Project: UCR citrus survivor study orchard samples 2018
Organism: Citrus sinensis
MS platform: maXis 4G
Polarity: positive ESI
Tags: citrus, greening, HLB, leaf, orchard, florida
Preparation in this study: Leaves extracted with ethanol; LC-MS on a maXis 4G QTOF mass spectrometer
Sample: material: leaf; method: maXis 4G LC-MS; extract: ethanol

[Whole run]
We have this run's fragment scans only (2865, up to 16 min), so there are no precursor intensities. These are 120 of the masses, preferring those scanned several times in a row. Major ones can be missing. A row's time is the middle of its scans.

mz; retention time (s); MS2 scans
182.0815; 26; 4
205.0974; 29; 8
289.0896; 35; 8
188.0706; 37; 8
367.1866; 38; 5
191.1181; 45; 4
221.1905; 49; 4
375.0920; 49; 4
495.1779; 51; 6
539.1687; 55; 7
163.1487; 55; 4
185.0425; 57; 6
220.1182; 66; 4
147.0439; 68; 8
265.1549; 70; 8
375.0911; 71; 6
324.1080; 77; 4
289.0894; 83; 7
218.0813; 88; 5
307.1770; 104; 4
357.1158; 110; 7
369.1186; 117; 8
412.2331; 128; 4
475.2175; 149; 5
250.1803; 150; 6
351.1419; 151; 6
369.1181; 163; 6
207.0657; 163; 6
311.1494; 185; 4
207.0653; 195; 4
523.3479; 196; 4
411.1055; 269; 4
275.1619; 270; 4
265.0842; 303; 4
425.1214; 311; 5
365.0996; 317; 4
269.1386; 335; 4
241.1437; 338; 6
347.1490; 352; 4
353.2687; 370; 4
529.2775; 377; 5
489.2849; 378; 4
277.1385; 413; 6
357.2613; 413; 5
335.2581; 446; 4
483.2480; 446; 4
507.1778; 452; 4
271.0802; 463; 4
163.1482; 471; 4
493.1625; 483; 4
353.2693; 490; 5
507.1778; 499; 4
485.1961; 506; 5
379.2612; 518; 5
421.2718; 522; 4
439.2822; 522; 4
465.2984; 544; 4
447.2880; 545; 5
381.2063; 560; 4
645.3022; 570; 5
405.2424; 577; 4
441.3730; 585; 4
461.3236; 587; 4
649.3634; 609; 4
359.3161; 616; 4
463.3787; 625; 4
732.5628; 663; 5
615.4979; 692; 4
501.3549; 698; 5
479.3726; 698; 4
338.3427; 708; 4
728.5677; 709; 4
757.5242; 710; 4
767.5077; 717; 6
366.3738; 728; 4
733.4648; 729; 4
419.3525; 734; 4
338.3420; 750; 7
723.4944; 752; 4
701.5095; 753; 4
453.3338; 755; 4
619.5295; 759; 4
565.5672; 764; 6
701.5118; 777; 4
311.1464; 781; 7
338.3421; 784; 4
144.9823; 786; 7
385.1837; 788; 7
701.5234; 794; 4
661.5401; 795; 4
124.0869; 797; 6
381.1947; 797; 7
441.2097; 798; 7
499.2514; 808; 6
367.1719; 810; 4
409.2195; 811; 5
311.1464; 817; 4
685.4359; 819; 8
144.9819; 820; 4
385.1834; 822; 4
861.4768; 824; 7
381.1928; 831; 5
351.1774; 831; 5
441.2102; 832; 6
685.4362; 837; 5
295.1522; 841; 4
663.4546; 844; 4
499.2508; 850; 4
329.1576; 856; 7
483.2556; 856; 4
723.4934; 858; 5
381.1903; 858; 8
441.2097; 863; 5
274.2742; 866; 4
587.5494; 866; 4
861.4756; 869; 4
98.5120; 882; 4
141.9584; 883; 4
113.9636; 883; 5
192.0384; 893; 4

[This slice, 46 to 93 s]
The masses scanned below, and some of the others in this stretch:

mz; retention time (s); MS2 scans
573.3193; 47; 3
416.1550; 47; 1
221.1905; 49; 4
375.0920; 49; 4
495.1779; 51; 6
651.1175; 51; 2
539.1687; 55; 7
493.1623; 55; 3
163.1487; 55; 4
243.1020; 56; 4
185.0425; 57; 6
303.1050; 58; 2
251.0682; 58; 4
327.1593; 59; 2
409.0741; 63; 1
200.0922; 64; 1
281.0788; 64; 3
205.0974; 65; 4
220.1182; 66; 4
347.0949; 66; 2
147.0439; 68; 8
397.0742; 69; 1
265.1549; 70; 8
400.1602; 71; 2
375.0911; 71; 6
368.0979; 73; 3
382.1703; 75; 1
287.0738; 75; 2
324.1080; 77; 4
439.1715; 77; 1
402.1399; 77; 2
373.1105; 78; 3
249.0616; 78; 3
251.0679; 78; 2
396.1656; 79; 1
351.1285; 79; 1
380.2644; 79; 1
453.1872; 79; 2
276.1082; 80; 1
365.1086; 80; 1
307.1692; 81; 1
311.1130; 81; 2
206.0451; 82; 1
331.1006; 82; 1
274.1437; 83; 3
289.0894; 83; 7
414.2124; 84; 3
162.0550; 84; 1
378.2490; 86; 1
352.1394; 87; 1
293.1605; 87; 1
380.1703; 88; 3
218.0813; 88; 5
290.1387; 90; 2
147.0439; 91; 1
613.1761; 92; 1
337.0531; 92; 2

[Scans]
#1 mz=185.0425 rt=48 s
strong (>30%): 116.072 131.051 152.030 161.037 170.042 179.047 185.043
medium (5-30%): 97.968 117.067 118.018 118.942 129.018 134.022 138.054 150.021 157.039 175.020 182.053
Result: Tentative composition C6H10NaO5+. May be an in-source fragment. Much of the strong signal is not assigned to this ion.

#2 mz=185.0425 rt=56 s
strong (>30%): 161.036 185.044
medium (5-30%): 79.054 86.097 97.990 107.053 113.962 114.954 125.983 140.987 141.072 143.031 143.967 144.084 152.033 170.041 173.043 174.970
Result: Losses from the precursor: C2H2O to 143.031.

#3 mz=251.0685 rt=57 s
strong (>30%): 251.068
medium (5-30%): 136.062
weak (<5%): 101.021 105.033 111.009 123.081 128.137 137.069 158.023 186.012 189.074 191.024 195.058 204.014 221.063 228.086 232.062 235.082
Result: Unassigned.

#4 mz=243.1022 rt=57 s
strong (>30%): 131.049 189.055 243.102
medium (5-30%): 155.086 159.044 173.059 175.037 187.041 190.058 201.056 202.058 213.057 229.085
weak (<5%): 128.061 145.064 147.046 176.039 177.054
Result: C15H15O3+; most likely C15H14O3 as [M+H]+. No structure assigned. This scan alone may not settle the call. Estimated probability 0.71.
Peaks: 131.049 C9H7O+; 145.064 C10H9O+ (loss of C5H6O2); 155.086 C12H11+ (loss of C3H4O3); 159.044 C10H7O2+ (loss of C5H8O); 173.059 C11H9O2+ (loss of C4H6O); 177.054 C10H9O3+ (loss of C5H6); 189.055 C11H9O3+ (loss of C4H6); 243.102 precursor

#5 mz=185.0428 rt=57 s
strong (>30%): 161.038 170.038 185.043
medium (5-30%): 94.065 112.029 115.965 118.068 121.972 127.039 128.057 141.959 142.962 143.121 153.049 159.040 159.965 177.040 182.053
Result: Fragments with one fitting formula: 127.039 C6H7O3+.

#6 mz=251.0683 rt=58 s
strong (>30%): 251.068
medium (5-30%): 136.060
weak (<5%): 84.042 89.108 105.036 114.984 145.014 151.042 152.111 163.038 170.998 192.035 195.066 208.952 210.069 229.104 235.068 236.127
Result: Tentative composition C14H12NaO3+. This ion alone may not settle the call.

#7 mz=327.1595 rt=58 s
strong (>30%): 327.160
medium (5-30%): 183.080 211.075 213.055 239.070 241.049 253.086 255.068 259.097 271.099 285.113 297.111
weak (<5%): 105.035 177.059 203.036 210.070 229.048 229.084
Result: C20H23O4+; most likely C20H22O4 as [M+H]+. No structure assigned. Estimated probability 0.95.
Candidates for C20H22O4 [M+H]+, with the chance of each: Dentatin, C=CC(C)(C)c1c2c(c(OC)c3ccc(=O)oc13)C=CC(C)(C)O2 0.29; C=CC(C)(C)c1c(OC)c2c(c3ccc(=O)oc13)OC(C)(C)C=C2 0.17; other 0.54
Peaks: 183.080 C13H11O+; 211.075 C14H11O2+; 213.055 C13H9O3+; 229.048 C13H9O4+ (loss of C7H14); 239.070 C15H11O3+ (loss of C5H12O); 241.049 C14H9O4+ (loss of C6H14); 253.086 C16H13O3+ (loss of C4H10O); 259.097 C15H15O4+ (loss of C5H8); 297.111 C18H17O4+ (loss of C2H6); 327.160 precursor

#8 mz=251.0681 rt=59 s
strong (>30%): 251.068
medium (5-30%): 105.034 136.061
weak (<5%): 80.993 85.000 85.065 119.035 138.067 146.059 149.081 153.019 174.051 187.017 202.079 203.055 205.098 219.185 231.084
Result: Fragments with one fitting formula: 119.035 C5H3N4+, 85.065 C5H9O+.

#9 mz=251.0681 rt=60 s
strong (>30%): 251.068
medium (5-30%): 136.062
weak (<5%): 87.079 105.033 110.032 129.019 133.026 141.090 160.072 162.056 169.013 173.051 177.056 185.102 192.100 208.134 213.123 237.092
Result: Fragments with one fitting formula: 129.019 C5H5O4+.

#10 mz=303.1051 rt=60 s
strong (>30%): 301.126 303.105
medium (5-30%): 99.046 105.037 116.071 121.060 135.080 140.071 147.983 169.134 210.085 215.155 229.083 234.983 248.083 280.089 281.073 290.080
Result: Tentative composition C11H20NaO8+. May be an in-source fragment. Much of the strong signal is not assigned to this ion.

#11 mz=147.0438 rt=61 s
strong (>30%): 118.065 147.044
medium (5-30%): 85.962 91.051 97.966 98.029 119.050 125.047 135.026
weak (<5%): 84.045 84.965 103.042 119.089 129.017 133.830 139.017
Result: Ion formula C9H7O2+; adduct and structure open. This scan alone may not settle the call.

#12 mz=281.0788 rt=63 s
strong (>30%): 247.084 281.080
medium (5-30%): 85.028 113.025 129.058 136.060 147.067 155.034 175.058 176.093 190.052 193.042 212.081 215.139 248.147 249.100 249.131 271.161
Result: Tentative composition C15H14NaO4+. This scan alone may not settle the call.

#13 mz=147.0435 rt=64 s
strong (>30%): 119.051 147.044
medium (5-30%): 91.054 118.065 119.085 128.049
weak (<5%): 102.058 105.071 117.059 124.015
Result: Ion formula C9H7O2+; adduct and structure open. This scan alone may not settle the call.

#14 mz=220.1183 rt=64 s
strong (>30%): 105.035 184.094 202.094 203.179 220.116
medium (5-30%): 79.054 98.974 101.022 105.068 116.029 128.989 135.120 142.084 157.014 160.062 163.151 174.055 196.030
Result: Fragments with one fitting formula: 160.062 C7H6N5+.

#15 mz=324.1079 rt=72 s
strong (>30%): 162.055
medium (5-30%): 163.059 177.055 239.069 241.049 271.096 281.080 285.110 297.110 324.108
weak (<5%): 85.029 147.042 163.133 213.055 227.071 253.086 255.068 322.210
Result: C15H18NO7+; most likely C15H17NO7 as [M+H]+. No structure assigned. This scan alone may not settle the call. Estimated probability 0.74.
Peaks: 162.055 C9H8NO2+; 177.055 C10H9O3+; 213.055 C13H9O3+; 241.049 C14H9O4+; 324.108 precursor

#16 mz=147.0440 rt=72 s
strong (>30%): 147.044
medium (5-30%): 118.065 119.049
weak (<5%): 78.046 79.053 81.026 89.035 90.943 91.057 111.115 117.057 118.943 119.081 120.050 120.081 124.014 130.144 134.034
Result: Ion formula C9H7O2+; adduct and structure open.

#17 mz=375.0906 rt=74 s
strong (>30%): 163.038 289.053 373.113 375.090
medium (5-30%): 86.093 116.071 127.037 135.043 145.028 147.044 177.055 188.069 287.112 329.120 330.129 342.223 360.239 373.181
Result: C13H20NaO11+; most likely C13H20O11 as [M+Na]+. No structure assigned. Estimated probability 0.82.
Candidates for C13H20O11 [M+Na]+, with the chance of each: CC(C)(OC1OC(COC(=O)CC(=O)O)C(O)C(O)C1O)C(=O)O (in silico) 0.15; other 0.85
Peaks: 127.037 C4H8NaO3+; 145.028 C9H5O2+; 147.044 C9H7O2+; 163.038 C9H7O3+; 177.055 C10H9O3+; 289.053 C9H14NaO9+ (loss of C4H6O2); 375.090 precursor

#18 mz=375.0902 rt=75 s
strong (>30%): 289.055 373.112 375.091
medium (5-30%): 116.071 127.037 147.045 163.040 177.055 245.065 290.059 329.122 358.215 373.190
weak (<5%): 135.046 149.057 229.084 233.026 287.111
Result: C13H20NaO11+; most likely C13H20O11 as [M+Na]+. No structure assigned.

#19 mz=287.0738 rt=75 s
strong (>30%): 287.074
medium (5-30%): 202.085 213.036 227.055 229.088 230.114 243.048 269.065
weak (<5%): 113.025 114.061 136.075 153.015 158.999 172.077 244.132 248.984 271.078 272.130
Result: Tentative composition C10H16NaO8+.

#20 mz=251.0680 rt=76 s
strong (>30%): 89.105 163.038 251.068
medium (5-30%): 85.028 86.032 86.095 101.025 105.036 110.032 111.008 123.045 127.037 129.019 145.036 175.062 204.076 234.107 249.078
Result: Fragments with one fitting formula: 129.019 C5H5O4+, 111.008 C5H3O3+, 85.028 C4H5O2+.

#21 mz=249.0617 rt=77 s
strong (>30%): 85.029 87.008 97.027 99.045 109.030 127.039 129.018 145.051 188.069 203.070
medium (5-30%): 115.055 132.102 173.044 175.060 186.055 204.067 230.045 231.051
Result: Tentative composition C9H13O8+. This scan alone may not settle the call.

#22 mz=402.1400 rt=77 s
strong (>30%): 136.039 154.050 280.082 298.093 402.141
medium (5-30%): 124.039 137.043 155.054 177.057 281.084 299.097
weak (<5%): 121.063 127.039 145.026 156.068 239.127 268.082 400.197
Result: C17H24NO10+; most likely C17H23NO10 as [M+H]+. No structure assigned. Estimated probability 0.80.
Candidates for C17H23NO10 [M+H]+, with the chance of each: CC(C)(OC1OC(COC(=O)c2cc(N)ccc2O)C(O)C(O)C1O)C(=O)O (in silico) 0.16; CC(CC(=O)O)OC1OC(COC(=O)c2cc(N)ccc2O)C(O)C(O)C1O (in silico) 0.03; other 0.81
Peaks: 124.039 C6H6NO2+; 136.039 C7H6NO2+; 154.050 C7H8NO3+; 268.082 C12H14NO6+; 280.082 C13H14NO6+; 402.141 precursor

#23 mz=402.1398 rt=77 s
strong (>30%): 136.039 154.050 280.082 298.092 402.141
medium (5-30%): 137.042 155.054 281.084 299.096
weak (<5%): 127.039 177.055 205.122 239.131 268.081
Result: Tentative composition C17H24NO10+. Estimated probability 0.80.
Peaks: 136.039 C7H6NO2+; 154.050 C7H8NO3+; 280.082 C13H14NO6+; 298.092 C13H16NO7+; 402.141 precursor

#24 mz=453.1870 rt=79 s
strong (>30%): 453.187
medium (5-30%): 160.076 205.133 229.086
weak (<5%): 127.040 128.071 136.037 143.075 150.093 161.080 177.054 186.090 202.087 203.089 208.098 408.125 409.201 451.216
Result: C21H29N2O9+; most likely C21H28N2O9 as [M+H]+. No structure assigned. Estimated probability 0.91.
Candidates for C21H28N2O9 [M+H]+, with the chance of each: CN(C)CCc1c[nH]c2ccc(OC3OC(COC(=O)CC(=O)O)C(O)C(O)C3O)cc12 (in silico) 0.12; CN(C)CCc1c[nH]c2cccc(OC3OC(COC(=O)CC(=O)O)C(O)C(O)C3O)c12 (in silico) 0.06; other 0.82
Peaks: 127.040 C6H7O3+; 128.071 C6H10NO2+; 160.076 C10H10NO+; 177.054 C10H9O3+; 202.087 C12H12NO2+; 205.133 C12H17N2O+; 229.086 C14H13O3+; 453.187 precursor

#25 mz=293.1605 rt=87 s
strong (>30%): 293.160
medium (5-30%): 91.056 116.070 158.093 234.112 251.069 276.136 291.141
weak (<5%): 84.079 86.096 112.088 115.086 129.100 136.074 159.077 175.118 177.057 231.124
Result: C14H21N4O3+; most likely C14H20N4O3 as [M+H]+. No structure assigned.

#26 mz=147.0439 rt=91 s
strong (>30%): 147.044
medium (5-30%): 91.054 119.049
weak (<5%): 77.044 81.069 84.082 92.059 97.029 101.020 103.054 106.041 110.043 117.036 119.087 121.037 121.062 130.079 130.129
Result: Ion formula C9H7O2+; adduct and structure open. This scan alone may not settle the call. Estimated probability 0.98.
Peaks: 91.054 C7H7+ (loss of C2O2); 97.029 C5H5O2+ (loss of C4H2); 103.054 C8H7+ (loss of CO2); 119.049 C8H7O+ (loss of CO); 147.044 precursor

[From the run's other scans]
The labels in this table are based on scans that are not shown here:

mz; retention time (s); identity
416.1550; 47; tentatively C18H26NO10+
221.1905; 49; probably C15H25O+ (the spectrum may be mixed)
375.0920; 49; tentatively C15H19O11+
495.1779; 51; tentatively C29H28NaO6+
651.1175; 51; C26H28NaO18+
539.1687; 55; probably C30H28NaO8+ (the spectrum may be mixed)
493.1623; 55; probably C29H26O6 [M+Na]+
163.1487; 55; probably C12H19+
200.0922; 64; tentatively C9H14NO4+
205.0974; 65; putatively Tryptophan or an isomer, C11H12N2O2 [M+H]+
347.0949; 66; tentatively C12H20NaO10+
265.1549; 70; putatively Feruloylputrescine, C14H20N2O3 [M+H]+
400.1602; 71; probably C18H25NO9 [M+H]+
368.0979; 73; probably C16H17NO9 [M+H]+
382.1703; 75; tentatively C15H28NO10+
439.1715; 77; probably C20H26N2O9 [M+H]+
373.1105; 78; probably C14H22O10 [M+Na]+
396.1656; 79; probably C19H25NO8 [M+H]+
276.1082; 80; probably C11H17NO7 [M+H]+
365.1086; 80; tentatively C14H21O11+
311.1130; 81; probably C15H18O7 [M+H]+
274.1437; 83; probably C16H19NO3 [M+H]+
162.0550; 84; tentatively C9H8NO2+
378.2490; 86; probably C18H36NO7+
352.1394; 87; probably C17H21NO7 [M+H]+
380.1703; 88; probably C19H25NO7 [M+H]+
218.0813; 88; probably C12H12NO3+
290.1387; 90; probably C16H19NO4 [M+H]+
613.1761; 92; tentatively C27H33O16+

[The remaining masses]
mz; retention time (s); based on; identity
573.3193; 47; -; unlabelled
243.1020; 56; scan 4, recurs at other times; probably C15H14O3 [M+H]+ (perhaps background, or a peak's tail)
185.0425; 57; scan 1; tentatively C6H10NaO5+ (the spectrum may be mixed)
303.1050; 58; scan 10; tentatively C11H20NaO8+ (the spectrum may be mixed)
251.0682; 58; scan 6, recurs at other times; tentatively C14H12NaO3+ (perhaps background, or a peak's tail)
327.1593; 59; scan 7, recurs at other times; probably C20H22O4 [M+H]+ (perhaps background, or a peak's tail)
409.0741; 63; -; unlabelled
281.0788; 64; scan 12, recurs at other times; tentatively C15H14NaO4+ (perhaps background, or a peak's tail)
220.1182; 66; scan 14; unlabelled
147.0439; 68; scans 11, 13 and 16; probably C9H7O2+
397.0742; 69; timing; probably [M+2Na-H]+ of the molecule that gives 375.0911 (C13H20O11)
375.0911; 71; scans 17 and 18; probably C13H20O11 [M+Na]+
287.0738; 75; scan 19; tentatively C10H16NaO8+
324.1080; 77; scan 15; probably C15H17NO7 [M+H]+
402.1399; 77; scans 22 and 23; probably C17H23NO10 [M+H]+
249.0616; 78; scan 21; tentatively C9H13O8+
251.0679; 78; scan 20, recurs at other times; unlabelled (perhaps background, or a peak's tail)
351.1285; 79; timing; probably [M+H]+ of the molecule that gives 373.1105 (C14H22O10)
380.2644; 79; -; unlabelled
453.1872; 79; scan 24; probably C21H28N2O9 [M+H]+
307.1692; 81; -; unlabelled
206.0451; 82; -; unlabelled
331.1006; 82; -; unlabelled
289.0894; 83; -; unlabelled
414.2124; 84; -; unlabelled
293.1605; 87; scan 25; probably C14H20N4O3 [M+H]+
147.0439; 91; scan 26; probably C9H7O2+
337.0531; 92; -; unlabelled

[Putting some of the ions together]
- At 71 s, 2 masses probably come from one molecule, C13H20O11: 375.0911 [M+Na]+ and 397.0742 [M+2Na-H]+.
- At 78 s, 2 masses probably come from one molecule, C14H22O10: 373.1105 [M+Na]+ and 351.1285 [M+H]+.